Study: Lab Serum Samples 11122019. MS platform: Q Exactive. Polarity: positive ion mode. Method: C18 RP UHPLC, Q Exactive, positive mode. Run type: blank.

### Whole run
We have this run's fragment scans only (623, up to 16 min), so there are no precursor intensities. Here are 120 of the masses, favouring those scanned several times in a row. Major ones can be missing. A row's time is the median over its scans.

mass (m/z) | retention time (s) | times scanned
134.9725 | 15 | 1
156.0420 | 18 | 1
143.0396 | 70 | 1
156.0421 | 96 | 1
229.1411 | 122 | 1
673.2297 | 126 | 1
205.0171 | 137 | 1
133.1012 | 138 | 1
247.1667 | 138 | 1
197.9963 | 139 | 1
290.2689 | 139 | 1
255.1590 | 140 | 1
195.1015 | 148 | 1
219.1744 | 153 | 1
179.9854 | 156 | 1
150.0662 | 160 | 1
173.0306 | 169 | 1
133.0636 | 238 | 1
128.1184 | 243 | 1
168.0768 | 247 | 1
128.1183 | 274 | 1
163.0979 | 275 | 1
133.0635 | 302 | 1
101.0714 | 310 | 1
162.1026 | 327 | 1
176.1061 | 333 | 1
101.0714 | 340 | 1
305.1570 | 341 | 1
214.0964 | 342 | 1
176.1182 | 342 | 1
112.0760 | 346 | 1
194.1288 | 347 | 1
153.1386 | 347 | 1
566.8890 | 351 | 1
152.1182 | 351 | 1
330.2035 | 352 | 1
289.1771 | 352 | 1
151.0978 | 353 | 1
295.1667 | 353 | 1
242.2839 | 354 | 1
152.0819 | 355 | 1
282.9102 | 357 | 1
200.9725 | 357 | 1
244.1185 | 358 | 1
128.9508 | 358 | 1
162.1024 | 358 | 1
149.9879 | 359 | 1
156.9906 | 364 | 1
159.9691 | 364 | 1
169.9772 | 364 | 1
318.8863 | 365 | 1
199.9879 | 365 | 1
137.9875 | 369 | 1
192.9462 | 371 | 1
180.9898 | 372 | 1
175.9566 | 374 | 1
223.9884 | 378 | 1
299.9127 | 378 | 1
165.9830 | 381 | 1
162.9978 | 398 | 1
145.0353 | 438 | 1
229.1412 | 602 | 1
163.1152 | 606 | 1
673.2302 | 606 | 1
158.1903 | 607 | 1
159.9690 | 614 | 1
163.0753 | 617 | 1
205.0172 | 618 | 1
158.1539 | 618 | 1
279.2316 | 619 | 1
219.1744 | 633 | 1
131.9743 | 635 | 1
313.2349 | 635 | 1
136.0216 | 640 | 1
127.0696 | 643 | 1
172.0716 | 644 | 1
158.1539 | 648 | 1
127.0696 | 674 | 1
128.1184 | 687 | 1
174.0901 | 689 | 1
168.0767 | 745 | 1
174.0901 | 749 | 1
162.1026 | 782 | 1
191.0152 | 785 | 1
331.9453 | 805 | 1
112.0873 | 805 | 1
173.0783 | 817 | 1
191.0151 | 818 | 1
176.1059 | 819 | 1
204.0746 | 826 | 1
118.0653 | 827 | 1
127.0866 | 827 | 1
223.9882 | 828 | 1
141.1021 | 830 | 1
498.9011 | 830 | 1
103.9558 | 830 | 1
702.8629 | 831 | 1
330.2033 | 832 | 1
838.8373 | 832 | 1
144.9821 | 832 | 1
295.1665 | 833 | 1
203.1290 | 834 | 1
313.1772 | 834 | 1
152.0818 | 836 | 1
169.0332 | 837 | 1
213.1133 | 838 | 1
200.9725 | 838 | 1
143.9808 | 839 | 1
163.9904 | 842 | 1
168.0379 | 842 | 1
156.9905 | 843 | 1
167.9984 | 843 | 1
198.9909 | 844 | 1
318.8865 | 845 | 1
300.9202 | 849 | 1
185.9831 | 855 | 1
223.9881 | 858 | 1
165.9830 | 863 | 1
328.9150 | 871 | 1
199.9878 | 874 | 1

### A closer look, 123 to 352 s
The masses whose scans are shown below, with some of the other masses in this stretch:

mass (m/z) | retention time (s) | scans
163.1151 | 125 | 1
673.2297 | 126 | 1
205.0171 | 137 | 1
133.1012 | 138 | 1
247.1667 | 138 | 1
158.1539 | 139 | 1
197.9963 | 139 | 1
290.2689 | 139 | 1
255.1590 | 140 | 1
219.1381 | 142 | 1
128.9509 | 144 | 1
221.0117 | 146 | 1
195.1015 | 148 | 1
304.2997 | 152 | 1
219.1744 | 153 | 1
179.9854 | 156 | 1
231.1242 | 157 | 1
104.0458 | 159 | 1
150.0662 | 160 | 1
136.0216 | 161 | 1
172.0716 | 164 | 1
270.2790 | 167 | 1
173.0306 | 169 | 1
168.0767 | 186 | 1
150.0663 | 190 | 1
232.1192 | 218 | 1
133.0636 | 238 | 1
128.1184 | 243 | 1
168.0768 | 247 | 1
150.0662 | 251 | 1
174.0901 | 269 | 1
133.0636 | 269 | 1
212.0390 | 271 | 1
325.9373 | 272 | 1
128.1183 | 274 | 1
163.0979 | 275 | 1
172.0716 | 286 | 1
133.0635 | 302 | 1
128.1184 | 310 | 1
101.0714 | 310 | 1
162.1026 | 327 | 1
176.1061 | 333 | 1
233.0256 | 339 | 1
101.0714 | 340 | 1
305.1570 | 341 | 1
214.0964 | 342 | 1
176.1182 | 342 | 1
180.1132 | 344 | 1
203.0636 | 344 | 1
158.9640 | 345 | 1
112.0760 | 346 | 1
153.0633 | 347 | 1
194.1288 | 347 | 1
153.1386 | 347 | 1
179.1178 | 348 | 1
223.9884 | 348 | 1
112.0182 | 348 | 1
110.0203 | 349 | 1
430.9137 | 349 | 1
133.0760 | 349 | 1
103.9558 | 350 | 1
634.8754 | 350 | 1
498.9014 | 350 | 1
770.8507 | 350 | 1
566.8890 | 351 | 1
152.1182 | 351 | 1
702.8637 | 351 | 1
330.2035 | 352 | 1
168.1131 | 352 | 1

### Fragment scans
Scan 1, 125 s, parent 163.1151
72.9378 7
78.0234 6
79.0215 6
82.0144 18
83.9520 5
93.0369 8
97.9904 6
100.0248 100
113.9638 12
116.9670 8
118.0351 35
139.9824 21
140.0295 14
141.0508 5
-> Ion formula probably C8H19OS+. The call may need more than this one scan. Much of the strong signal is not assigned to this ion.

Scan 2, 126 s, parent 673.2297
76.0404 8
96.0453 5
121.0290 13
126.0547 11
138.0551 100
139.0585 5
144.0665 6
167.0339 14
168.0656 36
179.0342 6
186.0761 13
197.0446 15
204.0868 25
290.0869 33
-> Composition C25H41N2O19+; not identified further. Class: Organooxygen compounds.
Possible structures for C25H42N2O20 [M+H-H2O]+ (probability):
  beta-Neup5Gc-(2->6)-Galp-(1->4)-GlcpNAc, CC(=O)NC1C(O)OC(CO)C(OC2OC(COC3(C(=O)O)CC(O)C(NC(=O)CO)C(C(O)C(O)CO)O3)C(O)C(O)C2O)C1O: 9%
  alpha-Neup5Gc-(2->3)-Galp-(1->4)-GlcNAcp, CC(=O)NC1C(O)OC(CO)C(OC2OC(CO)C(O)C(OC3(C(=O)O)CC(O)C(NC(=O)CO)C(C(O)C(O)CO)O3)C2O)C1O: 4%
  not listed: 87%
Annotated peaks:
  76.0404 = C2H6NO2+
  96.0453 = C5H6NO+
  121.0290 = C7H5O2+
  126.0547 = C6H8NO2+
  138.0551 = C7H8NO2+
  144.0665 = C6H10NO3+
  167.0339 = C8H7O4+
  168.0656 = C8H10NO3+
  179.0342 = C9H7O4+
  186.0761 = C8H12NO4+
  197.0446 = C9H9O5+
  204.0868 = C8H14NO5+

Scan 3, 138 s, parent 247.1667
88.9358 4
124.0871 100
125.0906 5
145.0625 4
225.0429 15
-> Ion formula probably C12H19N6+. This ion alone may not settle the call.
Annotated peaks:
  124.0871 = C6H10N3+

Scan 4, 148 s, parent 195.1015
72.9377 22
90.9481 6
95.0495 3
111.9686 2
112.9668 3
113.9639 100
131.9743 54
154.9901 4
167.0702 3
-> Ion formula probably C11H15O3+. Much of the strong signal is not assigned to this ion.

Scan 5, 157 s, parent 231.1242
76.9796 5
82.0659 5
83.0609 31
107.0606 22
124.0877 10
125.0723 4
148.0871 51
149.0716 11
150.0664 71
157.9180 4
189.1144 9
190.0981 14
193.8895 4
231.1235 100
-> Ion C12H15N4O+, likely [M+H]+ of C12H14N4O; structure open.
Annotated peaks:
  82.0659 = C5H8N+
  83.0609 = C4H7N2+
  107.0606 = C6H7N2+
  124.0877 = C6H10N3+
  125.0723 = C6H9N2O+
  148.0871 = C8H10N3+
  149.0716 = C8H9N2O+
  150.0664 = C7H8N3O+
  189.1144 = C10H13N4+
  190.0981 = C10H12N3O+
  231.1235 = C12H15N4O+ precursor

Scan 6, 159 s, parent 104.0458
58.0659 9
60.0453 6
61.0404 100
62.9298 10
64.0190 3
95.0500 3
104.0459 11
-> Composition C2H6N3O2+; not identified further.

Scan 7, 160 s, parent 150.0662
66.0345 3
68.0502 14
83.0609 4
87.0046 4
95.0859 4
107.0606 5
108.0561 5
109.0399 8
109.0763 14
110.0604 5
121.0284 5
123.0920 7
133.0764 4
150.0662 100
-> Composition C7H8N3O+; not identified further.
Annotated peaks:
  66.0345 = C4H4N+
  68.0502 = C4H6N+
  83.0609 = C4H7N2+
  107.0606 = C6H7N2+
  108.0561 = C5H6N3+
  109.0399 = C5H5N2O+
  110.0604 = C6H8NO+
  121.0284 = C5H3N3O+•
  150.0662 = C7H8N3O+ precursor

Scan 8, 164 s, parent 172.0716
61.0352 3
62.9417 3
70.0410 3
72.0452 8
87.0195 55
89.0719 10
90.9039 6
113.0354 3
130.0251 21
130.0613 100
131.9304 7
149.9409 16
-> Ion C6H10N3O3+, likely [M+H]+ of C6H9N3O3; structure open.
Annotated peaks:
  72.0452 = C3H6NO+
  87.0195 = C2H3N2O2+
  89.0719 = C3H9N2O+
  130.0251 = C3H4N3O3+
  130.0613 = C4H8N3O2+

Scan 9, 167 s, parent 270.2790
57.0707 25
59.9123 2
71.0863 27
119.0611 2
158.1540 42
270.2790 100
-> Ion C17H36NO+, likely [M+H]+ of C17H35NO; structure open.
Possible structures for C17H35NO [M+H]+ (probability):
  N,N-bis(2-ethylhexyl)formamide, CCCCC(CC)CN(C=O)CC(CC)CCCC: 15%
  N,N-dioctylformamide, CCCCCCCCN(C=O)CCCCCCCC: 6%
  N-octylnonanamide, CCCCCCCCNC(=O)CCCCCCCC: 4%
  not listed: 75%
Annotated peaks:
  57.0707 = C4H9+
  71.0863 = C5H11+
  158.1540 = C9H20NO+
  270.2790 = C17H36NO+ precursor

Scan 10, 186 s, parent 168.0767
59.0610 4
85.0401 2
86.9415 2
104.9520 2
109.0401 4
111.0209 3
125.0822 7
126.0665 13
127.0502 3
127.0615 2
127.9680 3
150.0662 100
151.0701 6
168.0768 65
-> Ion C7H10N3O2+, likely [M+H]+ of C7H9N3O2; structure open.
Possible structures for C7H9N3O2 [M+H]+ (probability):
  N-(6-methoxypyrimidin-4-yl)acetamide, COc1cc(NC(C)=O)ncn1: 6%
  CC(=O)c1c(N)nc(C)[nH]c1=O (in silico): 4%
  N-(2-methyl-6-oxo-1H-pyrimidin-4-yl)acetamide, CC(=O)Nc1cc(=O)[nH]c(C)n1 (in silico): 3%
  not listed: 87%
Annotated peaks:
  109.0401 = C5H5N2O+
  126.0665 = C5H8N3O+
  150.0662 = C7H8N3O+
  168.0768 = C7H10N3O2+ precursor

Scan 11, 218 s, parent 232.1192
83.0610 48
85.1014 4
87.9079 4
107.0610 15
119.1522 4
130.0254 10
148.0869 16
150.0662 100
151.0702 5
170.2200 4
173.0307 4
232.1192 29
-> Ion C11H14N5O+, likely [M+H]+ of C11H13N5O; structure open.
Annotated peaks:
  83.0610 = C4H7N2+
  107.0610 = C6H7N2+
  148.0869 = C8H10N3+
  150.0662 = C7H8N3O+
  232.1192 = C11H14N5O+ precursor

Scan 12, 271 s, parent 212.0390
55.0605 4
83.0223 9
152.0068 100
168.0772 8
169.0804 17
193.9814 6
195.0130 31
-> Ion C4H7N5NaO4+, likely [M+Na]+ of C4H7N5O4; structure open.
Possible structures for C4H7N5O4 [M+Na]+ (probability):
  tetrauret, NC(=O)NC(=O)NC(=O)NC(N)=O: 11%
  not listed: 89%
Annotated peaks:
  152.0068 = C3H3N3NaO3+
  195.0130 = C4H4N4NaO4+

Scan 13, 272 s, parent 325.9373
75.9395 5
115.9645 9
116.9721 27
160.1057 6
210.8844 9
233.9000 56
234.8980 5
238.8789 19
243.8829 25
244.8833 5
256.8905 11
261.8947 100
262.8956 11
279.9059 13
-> Likely inorganic or metal-containing ion.

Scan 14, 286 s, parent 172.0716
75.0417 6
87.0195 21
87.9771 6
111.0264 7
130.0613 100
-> Ion C6H10N3O3+, likely [M+H]+ of C6H9N3O3; structure open.
Annotated peaks:
  87.0195 = C2H3N2O2+
  130.0613 = C4H8N3O2+

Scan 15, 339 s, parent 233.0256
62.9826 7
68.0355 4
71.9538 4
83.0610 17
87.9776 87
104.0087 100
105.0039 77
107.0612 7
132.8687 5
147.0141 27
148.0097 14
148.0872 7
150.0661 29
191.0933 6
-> Formula: undetermined. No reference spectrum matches.

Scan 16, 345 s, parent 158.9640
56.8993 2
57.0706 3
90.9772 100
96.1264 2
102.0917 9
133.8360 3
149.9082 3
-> Likely salt cluster ion.

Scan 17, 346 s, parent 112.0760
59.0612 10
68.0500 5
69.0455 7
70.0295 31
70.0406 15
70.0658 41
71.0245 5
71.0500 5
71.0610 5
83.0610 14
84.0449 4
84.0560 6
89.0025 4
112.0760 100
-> Ion C6H10NO+, likely [M+H]+ of C6H9NO; structure open.
Annotated peaks:
  68.0500 = C4H6N+
  70.0295 = C3H4NO+
  70.0658 = C4H8N+
  71.0500 = C4H7O+
  84.0449 = C4H6NO+
  112.0760 = C6H10NO+ precursor

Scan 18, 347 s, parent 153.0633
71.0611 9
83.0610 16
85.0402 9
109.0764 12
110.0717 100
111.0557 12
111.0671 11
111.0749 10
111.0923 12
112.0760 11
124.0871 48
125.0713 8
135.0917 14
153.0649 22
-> Low-mass fragments fit 111.0671 C4H7N4+, 111.0557 C5H7N2O+, 85.0402 C3H5N2O+, 83.0610 C4H7N2+, 71.0611 C3H7N2+. Formula: undetermined. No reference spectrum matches.

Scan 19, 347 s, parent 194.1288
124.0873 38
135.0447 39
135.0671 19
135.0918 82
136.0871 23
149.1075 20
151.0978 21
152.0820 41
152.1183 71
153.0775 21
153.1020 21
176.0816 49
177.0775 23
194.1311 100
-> Mass differences fit C2H2O to 152.1183, C3H6 to 152.0820, CH3NO to 149.1075. Low-mass fragments fit 152.1183 C8H14N3+, 152.0820 C7H10N3O+, 149.1075 C9H13N2+, 136.0871 C7H10N3+, 135.0918 C8H11N2+, 135.0671 C6H7N4+, 124.0873 C6H10N3+. Formula: undetermined. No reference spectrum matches.

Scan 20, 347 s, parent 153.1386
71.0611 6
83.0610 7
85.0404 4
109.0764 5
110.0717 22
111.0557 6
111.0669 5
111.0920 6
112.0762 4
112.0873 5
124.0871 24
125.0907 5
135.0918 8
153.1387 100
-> Ion formula probably C9H17N2+. This scan alone may not settle the call.

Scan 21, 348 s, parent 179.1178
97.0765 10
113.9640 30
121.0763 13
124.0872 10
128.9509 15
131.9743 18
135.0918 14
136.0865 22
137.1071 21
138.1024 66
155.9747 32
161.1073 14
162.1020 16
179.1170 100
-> Ion formula probably C10H15N2O+. The call may need more than this one scan.

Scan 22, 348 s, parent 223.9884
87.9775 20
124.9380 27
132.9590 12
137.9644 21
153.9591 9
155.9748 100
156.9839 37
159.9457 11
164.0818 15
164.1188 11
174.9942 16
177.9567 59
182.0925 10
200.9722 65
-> Likely inorganic or metal-containing ion.

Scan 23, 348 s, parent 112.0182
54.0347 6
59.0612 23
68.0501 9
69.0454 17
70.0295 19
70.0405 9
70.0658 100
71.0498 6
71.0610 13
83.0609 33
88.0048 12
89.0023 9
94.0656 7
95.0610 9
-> Formula: undetermined. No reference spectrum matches.

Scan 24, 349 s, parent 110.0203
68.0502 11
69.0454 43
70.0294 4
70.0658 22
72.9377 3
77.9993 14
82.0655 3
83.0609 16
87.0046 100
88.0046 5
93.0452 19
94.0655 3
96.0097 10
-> Formula: undetermined. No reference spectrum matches.

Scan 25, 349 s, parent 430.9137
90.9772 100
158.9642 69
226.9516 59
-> Likely salt cluster ion.

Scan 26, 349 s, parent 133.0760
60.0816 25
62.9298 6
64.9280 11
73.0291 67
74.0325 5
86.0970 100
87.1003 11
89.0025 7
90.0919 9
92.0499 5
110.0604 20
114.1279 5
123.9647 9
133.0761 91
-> Ion formula probably C8H9N2+. The call may need more than this one scan. Much of the strong signal is not assigned to this ion.

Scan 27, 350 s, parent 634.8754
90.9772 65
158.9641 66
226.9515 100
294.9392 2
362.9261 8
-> Likely salt cluster ion.

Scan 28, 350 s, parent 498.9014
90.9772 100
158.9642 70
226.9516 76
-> Likely salt cluster ion.

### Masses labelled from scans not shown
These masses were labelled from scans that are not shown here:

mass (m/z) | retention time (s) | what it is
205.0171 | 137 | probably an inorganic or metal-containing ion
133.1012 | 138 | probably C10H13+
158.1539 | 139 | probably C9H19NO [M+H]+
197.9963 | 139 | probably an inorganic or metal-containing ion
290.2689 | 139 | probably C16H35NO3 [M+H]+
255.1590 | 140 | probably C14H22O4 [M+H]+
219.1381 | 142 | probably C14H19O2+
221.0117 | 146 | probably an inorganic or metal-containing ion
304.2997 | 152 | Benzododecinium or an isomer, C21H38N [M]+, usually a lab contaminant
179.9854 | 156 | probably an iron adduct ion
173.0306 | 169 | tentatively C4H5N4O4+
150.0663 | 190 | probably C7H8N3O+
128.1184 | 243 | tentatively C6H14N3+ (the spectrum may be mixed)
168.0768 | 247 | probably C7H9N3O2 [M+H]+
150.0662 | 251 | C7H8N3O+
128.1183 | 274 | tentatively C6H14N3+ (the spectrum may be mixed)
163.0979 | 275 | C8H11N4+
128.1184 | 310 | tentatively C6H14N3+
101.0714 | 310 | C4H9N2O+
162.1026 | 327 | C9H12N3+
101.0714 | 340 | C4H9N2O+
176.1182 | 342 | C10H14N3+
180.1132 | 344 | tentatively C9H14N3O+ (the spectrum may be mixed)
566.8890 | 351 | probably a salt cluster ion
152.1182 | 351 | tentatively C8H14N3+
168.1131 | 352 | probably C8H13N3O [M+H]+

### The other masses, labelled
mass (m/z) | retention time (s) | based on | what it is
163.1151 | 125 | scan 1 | tentatively C8H19OS+ (the spectrum may be mixed)
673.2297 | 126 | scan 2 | C25H41N2O19+
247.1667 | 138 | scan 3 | tentatively C12H19N6+
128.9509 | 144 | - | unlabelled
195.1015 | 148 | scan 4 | tentatively C11H15O3+ (the spectrum may be mixed)
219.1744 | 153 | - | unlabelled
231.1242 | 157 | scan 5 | probably C12H14N4O [M+H]+
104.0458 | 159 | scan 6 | C2H6N3O2+
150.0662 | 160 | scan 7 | C7H8N3O+
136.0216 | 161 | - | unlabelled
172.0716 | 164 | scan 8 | probably C6H9N3O3 [M+H]+
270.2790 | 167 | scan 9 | probably C17H35NO [M+H]+
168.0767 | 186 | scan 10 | probably C7H9N3O2 [M+H]+
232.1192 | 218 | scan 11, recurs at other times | probably C11H13N5O [M+H]+ (perhaps background, or a peak's tail)
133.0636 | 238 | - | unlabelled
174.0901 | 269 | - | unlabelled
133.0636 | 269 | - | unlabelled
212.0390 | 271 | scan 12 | probably C4H7N5O4 [M+Na]+
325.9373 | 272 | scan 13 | probably an inorganic or metal-containing ion
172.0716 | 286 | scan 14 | probably C6H9N3O3 [M+H]+
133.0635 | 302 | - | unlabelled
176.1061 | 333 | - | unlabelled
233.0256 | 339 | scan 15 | unlabelled
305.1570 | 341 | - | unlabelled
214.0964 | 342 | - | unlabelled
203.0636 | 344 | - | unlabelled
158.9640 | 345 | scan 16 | probably a salt cluster ion
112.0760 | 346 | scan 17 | probably C6H9NO [M+H]+
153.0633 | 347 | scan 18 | unlabelled
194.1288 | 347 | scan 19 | unlabelled
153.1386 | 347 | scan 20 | tentatively C9H17N2+
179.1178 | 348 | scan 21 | tentatively C10H15N2O+
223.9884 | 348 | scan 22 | probably an inorganic or metal-containing ion
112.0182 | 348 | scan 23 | unlabelled
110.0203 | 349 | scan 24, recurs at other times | unlabelled (perhaps background, or a peak's tail)
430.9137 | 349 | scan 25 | probably a salt cluster ion
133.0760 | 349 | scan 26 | tentatively C8H9N2+ (the spectrum may be mixed)
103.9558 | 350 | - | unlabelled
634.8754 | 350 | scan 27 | probably a salt cluster ion
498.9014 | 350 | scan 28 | probably a salt cluster ion
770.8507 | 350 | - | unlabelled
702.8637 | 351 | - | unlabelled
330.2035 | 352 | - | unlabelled